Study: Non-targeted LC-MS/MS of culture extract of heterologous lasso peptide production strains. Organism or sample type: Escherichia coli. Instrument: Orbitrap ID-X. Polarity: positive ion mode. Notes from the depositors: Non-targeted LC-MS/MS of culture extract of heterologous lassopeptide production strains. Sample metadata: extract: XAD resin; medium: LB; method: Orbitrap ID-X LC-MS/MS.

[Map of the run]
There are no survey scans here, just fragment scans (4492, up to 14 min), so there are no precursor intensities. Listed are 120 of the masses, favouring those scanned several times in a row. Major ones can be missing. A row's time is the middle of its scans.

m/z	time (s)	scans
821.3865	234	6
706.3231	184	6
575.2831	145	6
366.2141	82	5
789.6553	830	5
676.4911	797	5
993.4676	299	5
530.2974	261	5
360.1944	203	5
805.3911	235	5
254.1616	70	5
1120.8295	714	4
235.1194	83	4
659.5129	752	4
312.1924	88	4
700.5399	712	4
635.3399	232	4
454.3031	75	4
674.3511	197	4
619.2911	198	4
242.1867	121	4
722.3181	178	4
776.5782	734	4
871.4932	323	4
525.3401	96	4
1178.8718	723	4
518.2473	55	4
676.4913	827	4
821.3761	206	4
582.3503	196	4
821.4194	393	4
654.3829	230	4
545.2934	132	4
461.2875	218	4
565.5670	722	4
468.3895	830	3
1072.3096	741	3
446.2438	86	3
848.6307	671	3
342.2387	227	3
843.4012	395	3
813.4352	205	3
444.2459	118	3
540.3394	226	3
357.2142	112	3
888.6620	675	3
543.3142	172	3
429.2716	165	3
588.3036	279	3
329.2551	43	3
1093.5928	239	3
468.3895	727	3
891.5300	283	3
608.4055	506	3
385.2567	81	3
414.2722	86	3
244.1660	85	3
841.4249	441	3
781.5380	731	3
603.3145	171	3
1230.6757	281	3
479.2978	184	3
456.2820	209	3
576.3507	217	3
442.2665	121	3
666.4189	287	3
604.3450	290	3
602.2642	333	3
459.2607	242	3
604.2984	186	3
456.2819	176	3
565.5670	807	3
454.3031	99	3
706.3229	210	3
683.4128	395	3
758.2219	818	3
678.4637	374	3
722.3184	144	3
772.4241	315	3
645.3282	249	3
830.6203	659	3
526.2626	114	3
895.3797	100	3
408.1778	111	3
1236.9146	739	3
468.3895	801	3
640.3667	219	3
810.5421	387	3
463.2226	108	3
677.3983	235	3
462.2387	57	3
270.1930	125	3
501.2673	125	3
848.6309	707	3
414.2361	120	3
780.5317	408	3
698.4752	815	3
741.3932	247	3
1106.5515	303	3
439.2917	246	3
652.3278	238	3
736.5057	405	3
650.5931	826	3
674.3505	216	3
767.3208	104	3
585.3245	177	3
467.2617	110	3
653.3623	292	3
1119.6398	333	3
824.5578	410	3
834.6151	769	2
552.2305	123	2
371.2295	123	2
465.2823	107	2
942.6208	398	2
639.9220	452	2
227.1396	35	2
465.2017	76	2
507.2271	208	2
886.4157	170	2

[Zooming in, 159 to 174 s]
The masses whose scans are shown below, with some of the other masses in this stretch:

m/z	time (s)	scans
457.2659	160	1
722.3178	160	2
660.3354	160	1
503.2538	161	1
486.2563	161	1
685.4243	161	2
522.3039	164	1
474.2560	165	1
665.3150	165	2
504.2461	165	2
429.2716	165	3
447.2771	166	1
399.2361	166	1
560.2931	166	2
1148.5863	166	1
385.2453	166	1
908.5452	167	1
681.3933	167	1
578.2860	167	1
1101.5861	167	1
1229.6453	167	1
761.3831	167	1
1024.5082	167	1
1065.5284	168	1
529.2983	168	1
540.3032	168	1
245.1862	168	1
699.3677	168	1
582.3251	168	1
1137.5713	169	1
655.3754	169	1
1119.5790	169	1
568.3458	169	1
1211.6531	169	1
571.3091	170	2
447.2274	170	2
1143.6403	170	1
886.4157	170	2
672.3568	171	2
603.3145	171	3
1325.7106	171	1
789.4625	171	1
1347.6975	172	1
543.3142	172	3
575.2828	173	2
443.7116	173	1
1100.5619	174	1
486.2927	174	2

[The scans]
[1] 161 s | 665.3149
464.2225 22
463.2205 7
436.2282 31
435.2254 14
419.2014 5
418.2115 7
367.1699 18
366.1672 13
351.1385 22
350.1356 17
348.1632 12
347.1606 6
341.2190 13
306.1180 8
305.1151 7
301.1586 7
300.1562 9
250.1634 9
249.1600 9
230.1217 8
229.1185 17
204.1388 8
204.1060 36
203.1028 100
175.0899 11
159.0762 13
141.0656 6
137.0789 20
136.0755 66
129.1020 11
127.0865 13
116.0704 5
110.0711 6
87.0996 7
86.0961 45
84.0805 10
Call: Ion C30H45N6O11+, likely [M+H]+ of C30H44N6O11; structure open. Likely class: Polypeptides. This scan alone may not settle the call.
Chance of each structure for C30H44N6O11 [M+H]+:
CC(C)CC(N)C(=O)NC(CC(=O)O)C(=O)NC(C)C(=O)NC(Cc1ccc(O)cc1)C(=O)N1CCCC1C(=O)NC(CO)C(=O)O (in silico) (14%)
none of these (86%)
Peak assignments:
84.0805 C5H10N+
86.0961 C5H12N+
110.0711 C5H8N3+
116.0704 C5H10NO2+
127.0865 C6H11N2O+
129.1020 C6H13N2O+
136.0755 C8H10NO+
141.0656 C6H9N2O2+
159.0762 C6H11N2O3+
203.1028 C8H15N2O4+
204.1388 C13H18NO+
229.1185 C10H17N2O4+
249.1600 C14H21N2O2+
300.1562 C13H22N3O5+
301.1586 C22H21O+
305.1151 C16H13N6O+
306.1180 C12H20NO8+
341.2190 C16H29N4O4+
350.1356 C16H20N3O6+
419.2014 C18H31N2O9+
436.2282 C18H34N3O9+

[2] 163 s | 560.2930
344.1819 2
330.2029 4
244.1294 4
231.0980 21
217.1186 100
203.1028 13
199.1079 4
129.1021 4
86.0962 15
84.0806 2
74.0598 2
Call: Ion C24H42N5O10+, likely [M+H]+ of C24H41N5O10; structure open. Likely class: Polypeptides.
Chance of each structure for C24H41N5O10 [M+H]+:
CCC(C)C(NC(=O)C(CCC(=O)O)NC(=O)C(N)C(C)O)C(=O)N1CCCC1C(=O)NC(C(=O)O)C(C)O (in silico) (12%)
CC(C)CC(NC(=O)C(CCC(=O)O)NC(=O)C(N)C(C)O)C(=O)N1CCCC1C(=O)NC(C(=O)O)C(C)O (in silico) (7%)
none of these (81%)
Peak assignments:
86.0962 C5H12N+
129.1021 C6H13N2O+
199.1079 C9H15N2O3+
203.1028 C8H15N2O4+
217.1186 C9H17N2O4+
231.0980 C9H15N2O5+
244.1294 C10H18N3O4+
330.2029 C15H28N3O5+

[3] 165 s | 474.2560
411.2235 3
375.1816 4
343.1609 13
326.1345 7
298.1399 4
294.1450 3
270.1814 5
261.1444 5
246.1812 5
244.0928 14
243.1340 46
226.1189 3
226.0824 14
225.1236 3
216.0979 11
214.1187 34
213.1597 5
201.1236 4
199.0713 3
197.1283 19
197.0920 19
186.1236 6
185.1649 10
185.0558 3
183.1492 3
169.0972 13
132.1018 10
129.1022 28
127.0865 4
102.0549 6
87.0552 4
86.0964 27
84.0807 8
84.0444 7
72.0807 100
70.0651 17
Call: Ion C20H36N5O8+, likely [M+H]+ of C20H35N5O8; structure open.
Peak assignments:
70.0651 C4H8N+
72.0807 C4H10N+
84.0444 C4H6NO+
84.0807 C5H10N+
86.0964 C5H12N+
87.0552 C3H7N2O+
102.0549 C4H8NO2+
127.0865 C6H11N2O+
129.1022 C6H13N2O+
132.1018 C6H14NO2+
169.0972 C8H13N2O2+
185.1649 C10H21N2O+
186.1236 C8H16N3O2+
197.0920 C9H13N2O3+
197.1283 C10H17N2O2+
201.1236 C9H17N2O3+
213.1597 C11H21N2O2+
214.1187 C9H16N3O3+
216.0979 C8H14N3O4+
226.0824 C9H12N3O4+
243.1340 C11H19N2O4+
244.0928 C9H14N3O5+
246.1812 C11H24N3O3+
261.1444 C11H21N2O5+
270.1814 C13H24N3O3+
298.1399 C13H20N3O5+
326.1345 C14H20N3O6+
343.1609 C14H23N4O6+

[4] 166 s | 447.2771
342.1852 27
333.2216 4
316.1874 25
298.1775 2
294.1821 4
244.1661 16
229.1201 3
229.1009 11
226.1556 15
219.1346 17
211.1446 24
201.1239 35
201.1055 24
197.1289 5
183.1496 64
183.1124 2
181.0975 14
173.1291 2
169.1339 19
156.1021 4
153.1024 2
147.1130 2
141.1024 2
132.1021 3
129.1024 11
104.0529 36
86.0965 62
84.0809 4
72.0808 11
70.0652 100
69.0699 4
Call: Low-mass fragments fit 169.1339 C9H17N2O+, 129.1024 C6H13N2O+, 86.0965 C5H12N+, 72.0808 C4H10N+, 70.0652 C4H8N+. Possible markers: 86.0965 (leucine or isoleucine immonium), 70.0652 (proline immonium). No formula scored well. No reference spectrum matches.

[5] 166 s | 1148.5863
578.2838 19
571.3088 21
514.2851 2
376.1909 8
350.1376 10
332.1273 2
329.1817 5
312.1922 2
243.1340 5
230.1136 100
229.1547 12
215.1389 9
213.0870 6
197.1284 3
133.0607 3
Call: Ion formula probably C49H86N11O18S+.
Peak assignments:
215.1389 C10H19N2O3+
229.1547 C11H21N2O3+

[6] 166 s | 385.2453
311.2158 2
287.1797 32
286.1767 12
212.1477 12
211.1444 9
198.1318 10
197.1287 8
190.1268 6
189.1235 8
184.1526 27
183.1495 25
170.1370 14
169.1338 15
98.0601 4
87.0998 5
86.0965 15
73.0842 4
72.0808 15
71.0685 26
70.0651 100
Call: Ion C18H33N4O5+, likely [M+H]+ of C18H32N4O5; structure open. Likely class: Polypeptides.
Peak assignments:
70.0651 C4H8N+
72.0808 C4H10N+
86.0965 C5H12N+
169.1338 C9H17N2O+
183.1495 C10H19N2O+
189.1235 C8H17N2O3+
197.1287 C10H17N2O2+
211.1444 C11H19N2O2+
286.1767 C13H24N3O4+ loss of C5H9NO

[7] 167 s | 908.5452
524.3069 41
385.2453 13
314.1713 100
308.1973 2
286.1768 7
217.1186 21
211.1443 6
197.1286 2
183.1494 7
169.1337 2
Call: Ion formula probably C38H74N11O14+. Another ion of the same compound would help confirm this.
Peak assignments:
183.1494 C10H19N2O+
211.1443 C11H19N2O2+

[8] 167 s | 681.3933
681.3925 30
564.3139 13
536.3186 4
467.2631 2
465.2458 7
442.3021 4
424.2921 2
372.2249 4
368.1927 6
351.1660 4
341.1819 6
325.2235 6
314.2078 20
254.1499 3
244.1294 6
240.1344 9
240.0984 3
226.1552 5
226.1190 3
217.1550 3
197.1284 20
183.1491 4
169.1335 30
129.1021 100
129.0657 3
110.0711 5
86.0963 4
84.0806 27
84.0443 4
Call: Ion formula probably C31H53N8O9+.
Peak assignments:
84.0443 C4H6NO+
84.0806 C5H10N+
86.0963 C5H12N+
110.0711 C5H8N3+
129.1021 C6H13N2O+
169.1335 C9H17N2O+
183.1491 C10H19N2O+
197.1284 C10H17N2O2+
226.1552 C11H20N3O2+
240.1344 C11H18N3O3+
244.1294 C10H18N3O4+
325.2235 C16H29N4O3+
465.2458 C21H33N6O6+
536.3186 C25H42N7O6+
564.3139 C26H42N7O7+
681.3925 C31H53N8O9+ precursor

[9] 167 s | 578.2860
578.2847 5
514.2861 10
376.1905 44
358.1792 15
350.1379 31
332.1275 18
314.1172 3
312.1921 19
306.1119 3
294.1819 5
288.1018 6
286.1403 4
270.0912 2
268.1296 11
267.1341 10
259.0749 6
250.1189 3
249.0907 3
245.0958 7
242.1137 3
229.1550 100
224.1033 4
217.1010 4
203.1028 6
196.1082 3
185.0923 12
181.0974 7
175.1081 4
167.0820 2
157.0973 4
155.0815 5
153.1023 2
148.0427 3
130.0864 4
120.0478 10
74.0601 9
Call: Ion C24H44N5O9S+, likely [M+H]+ of C24H43N5O9S; structure open. Likely class: Polypeptides.
Peak assignments:
74.0601 C3H8NO+
120.0478 C4H10NOS+
155.0815 C7H11N2O2+
175.1081 C7H15N2O3+
181.0974 C9H13N2O2+
185.0923 C8H13N2O3+
203.1028 C8H15N2O4+
224.1033 C10H14N3O3+
229.1550 C11H21N2O3+
267.1341 C13H19N2O4+
268.1296 C12H18N3O4+
286.1403 C12H20N3O5+
294.1819 C15H24N3O3+
312.1921 C15H26N3O4+
332.1275 C13H22N3O5S+
350.1379 C13H24N3O6S+
358.1792 C16H28N3O4S+
376.1905 C16H30N3O5S+
514.2861 C23H40N5O8+ loss of CH4OS
578.2847 C24H44N5O9S+ precursor

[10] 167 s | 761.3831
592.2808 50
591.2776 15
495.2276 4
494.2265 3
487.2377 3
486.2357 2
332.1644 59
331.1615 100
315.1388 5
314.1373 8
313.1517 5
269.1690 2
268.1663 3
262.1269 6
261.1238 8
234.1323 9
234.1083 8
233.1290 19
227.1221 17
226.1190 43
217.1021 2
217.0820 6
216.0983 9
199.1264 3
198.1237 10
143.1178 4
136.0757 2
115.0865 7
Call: Ion C35H53N8O11+, likely [M+H]+ of C35H52N8O11; structure open. This scan alone may not settle the call.
Peak assignments:
115.0865 C5H11N2O+
198.1237 C9H16N3O2+
217.0820 C8H13N2O5+
226.1190 C10H16N3O3+
233.1290 C13H17N2O2+
234.1083 C8H16N3O5+
261.1238 C14H17N2O3+
332.1644 C22H22NO2+
592.2808 C22H40N8O11+•

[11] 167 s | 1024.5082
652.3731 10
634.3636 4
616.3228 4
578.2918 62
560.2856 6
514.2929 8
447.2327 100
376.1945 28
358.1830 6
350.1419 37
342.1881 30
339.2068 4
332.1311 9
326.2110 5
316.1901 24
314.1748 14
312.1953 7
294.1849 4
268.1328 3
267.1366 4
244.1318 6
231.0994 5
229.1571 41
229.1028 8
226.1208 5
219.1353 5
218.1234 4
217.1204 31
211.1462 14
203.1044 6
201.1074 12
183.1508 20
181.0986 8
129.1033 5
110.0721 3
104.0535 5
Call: Ion formula probably C48H70N11O14+. Another ion of the same compound would help confirm this.
Peak assignments:
203.1044 C9H11N6+
217.1204 C10H13N6+
219.1353 C10H15N6+
229.1028 C6H17N2O7+
229.1571 C14H19N3+•
231.0994 C10H11N6O+
294.1849 C20H24NO+
312.1953 C20H26NO2+
314.1748 C19H24NO3+
316.1901 C19H26NO3+
326.2110 C21H28NO2+
376.1945 C13H26N7O6+

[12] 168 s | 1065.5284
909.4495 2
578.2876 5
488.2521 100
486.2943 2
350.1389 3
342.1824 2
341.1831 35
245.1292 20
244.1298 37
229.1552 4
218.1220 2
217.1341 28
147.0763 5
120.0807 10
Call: Low-mass fragments fit 147.0763 C5H11N2O3+, 120.0807 C8H10N+. No formula scored well. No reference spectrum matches.

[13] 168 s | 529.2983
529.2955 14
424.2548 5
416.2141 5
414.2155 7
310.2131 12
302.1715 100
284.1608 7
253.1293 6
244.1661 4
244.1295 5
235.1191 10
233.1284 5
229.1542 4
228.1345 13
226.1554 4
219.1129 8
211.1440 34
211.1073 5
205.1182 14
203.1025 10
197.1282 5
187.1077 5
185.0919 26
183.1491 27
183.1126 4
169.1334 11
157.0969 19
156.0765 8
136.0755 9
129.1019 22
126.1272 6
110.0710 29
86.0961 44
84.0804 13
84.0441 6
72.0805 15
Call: Ion C23H41N6O8+, likely [M+H]+ of C23H40N6O8; structure open. Likely class: Polypeptides.
Peak assignments:
72.0805 C4H10N+
84.0441 C4H6NO+
84.0804 C5H10N+
86.0961 C5H12N+
110.0710 C5H8N3+
126.1272 C8H16N+
129.1019 C6H13N2O+
136.0755 C8H10NO+
156.0765 C6H10N3O2+
157.0969 C7H13N2O2+
169.1334 C9H17N2O+
183.1126 C9H15N2O2+
183.1491 C10H19N2O+
185.0919 C8H13N2O3+
187.1077 C8H15N2O3+
197.1282 C10H17N2O2+
203.1025 C8H15N2O4+
205.1182 C8H17N2O4+
211.1073 C10H15N2O3+
211.1440 C11H19N2O2+
219.1129 C12H15N2O2+
226.1554 C11H20N3O2+
228.1345 C10H18N3O3+
233.1284 C13H17N2O2+
235.1191 C11H15N4O2+
244.1295 C10H18N3O4+
244.1661 C11H22N3O3+
253.1293 C11H17N4O3+
284.1608 C13H22N3O4+
302.1715 C13H24N3O5+
310.2131 C16H28N3O3+
416.2141 C17H30N5O7+
424.2548 C20H34N5O5+
529.2955 C23H41N6O8+ precursor

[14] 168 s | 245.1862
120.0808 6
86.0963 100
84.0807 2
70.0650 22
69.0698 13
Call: [M+H]+ of C12H24N2O3; a weak lead is H-Leu-Ile-OH, CCC(C)C(NC(=O)C(N)CC(C)C)C(=O)O or something close to it. Likely class: Carboxylic acids and derivatives.
Peak assignments:
69.0698 C5H9+
70.0650 C4H8N+
86.0963 C5H12N+
120.0808 C8H10N+

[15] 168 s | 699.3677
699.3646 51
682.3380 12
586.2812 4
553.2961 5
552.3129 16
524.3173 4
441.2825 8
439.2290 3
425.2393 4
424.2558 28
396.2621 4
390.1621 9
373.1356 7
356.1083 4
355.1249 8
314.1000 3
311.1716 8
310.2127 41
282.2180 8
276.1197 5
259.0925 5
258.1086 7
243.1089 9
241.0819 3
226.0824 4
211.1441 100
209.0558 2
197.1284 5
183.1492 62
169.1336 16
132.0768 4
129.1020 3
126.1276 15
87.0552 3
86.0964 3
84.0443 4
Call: Low-mass fragments fit 169.1336 C9H17N2O+, 126.1276 C8H16N+. Candidate ion formulas, none certain: C29H55N4O15+, score 0.39; C30H59N4O10S2+, score 0.17; C30H51N8O11+, score 0.10. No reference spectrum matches.

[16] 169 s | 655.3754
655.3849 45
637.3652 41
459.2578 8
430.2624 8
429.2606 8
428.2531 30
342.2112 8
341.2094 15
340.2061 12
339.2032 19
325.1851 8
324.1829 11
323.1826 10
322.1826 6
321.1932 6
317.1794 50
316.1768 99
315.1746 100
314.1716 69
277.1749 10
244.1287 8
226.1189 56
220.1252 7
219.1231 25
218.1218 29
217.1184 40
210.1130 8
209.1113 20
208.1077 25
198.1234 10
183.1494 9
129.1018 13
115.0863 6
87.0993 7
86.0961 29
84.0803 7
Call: Precursor loses H2O to 637.3652. Low-mass fragments fit 115.0863 C5H11N2O+, 86.0961 C5H12N+, 84.0803 C5H10N+. Possible markers: 86.0961 (leucine or isoleucine immonium). Candidate ion formulas, none certain: C32H55N4O8S+, score 0.13. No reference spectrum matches.

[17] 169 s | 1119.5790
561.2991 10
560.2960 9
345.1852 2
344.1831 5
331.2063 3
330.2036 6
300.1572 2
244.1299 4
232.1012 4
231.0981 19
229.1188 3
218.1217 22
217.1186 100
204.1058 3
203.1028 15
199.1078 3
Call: Appears at about the same time as scan 2, and the two masses fit one molecule, C24H41N5O10, as [M+H]+ there and [2M+H]+ here. So this ion is probably C48H83N10O20+.
Peak assignments:
203.1028 C8H15N2O4+
344.1831 C16H22N7O2+

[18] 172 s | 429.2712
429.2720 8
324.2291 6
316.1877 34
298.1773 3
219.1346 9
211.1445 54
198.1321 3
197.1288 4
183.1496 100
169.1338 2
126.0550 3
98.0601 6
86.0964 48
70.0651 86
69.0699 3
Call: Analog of diprotin A (CCC(C)C(N)C(=O)N1CCCC1C(=O)NC(C(=O)O)C(C)CC); mass difference +87.0320, +C3H5NO2. That gives C20H36N4O6 ([M+H]+). The scaffold is a hypothesis.
Peak assignments:
70.0651 C4H8N+
86.0964 C5H12N+
98.0601 C5H8NO+
126.0550 C6H8NO2+
183.1496 C10H19N2O+
211.1445 C11H19N2O2+
219.1346 C9H19N2O4+
316.1877 C14H26N3O5+
429.2720 C20H37N4O6+ precursor

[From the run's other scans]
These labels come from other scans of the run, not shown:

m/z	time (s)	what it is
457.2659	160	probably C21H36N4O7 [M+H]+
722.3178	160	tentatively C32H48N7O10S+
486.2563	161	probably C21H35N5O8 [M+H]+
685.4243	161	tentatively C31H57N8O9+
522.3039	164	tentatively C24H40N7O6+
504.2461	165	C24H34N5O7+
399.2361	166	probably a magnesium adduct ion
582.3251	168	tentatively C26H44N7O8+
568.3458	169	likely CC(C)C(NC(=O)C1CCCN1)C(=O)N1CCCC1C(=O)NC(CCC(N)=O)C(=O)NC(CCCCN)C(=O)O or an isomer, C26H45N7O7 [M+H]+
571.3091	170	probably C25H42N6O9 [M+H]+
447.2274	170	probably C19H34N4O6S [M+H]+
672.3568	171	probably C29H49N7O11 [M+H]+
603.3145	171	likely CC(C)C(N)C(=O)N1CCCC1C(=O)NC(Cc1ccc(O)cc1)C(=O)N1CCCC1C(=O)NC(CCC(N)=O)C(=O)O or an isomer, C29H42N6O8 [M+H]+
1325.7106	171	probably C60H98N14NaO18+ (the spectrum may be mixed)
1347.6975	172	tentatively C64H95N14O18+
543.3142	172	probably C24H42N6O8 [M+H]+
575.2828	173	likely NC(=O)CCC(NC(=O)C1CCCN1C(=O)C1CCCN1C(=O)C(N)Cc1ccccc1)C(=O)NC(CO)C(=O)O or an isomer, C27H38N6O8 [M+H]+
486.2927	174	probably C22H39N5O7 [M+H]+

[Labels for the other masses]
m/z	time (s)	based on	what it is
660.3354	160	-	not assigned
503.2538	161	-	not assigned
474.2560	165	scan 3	probably C20H35N5O8 [M+H]+
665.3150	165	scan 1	probably C30H44N6O11 [M+H]+
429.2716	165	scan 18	probably C20H36N4O6 [M+H]+
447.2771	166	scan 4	not assigned
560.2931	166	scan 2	probably C24H41N5O10 [M+H]+
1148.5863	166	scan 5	tentatively C49H86N11O18S+
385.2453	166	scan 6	probably C18H32N4O5 [M+H]+
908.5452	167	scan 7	tentatively C38H74N11O14+
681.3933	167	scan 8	tentatively C31H53N8O9+
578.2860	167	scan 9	probably C24H43N5O9S [M+H]+
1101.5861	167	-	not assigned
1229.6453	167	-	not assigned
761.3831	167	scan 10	probably C35H52N8O11 [M+H]+
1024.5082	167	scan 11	tentatively C48H70N11O14+
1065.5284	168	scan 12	not assigned
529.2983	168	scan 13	probably C23H40N6O8 [M+H]+
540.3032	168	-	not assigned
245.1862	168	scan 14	tentatively H-Leu-Ile-OH or an isomer, C12H24N2O3 [M+H]+
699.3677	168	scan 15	not assigned
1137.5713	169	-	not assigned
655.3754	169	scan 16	not assigned
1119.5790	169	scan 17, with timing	probably [2M+H]+ of the molecule that gives 560.2931 (C24H41N5O10)
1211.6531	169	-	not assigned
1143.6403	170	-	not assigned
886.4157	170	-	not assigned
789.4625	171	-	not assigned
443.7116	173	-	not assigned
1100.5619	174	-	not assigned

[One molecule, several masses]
- At 166 s, 2 masses probably come from one molecule, C24H41N5O10: 560.2931 [M+H]+ and 1119.5790 [2M+H]+.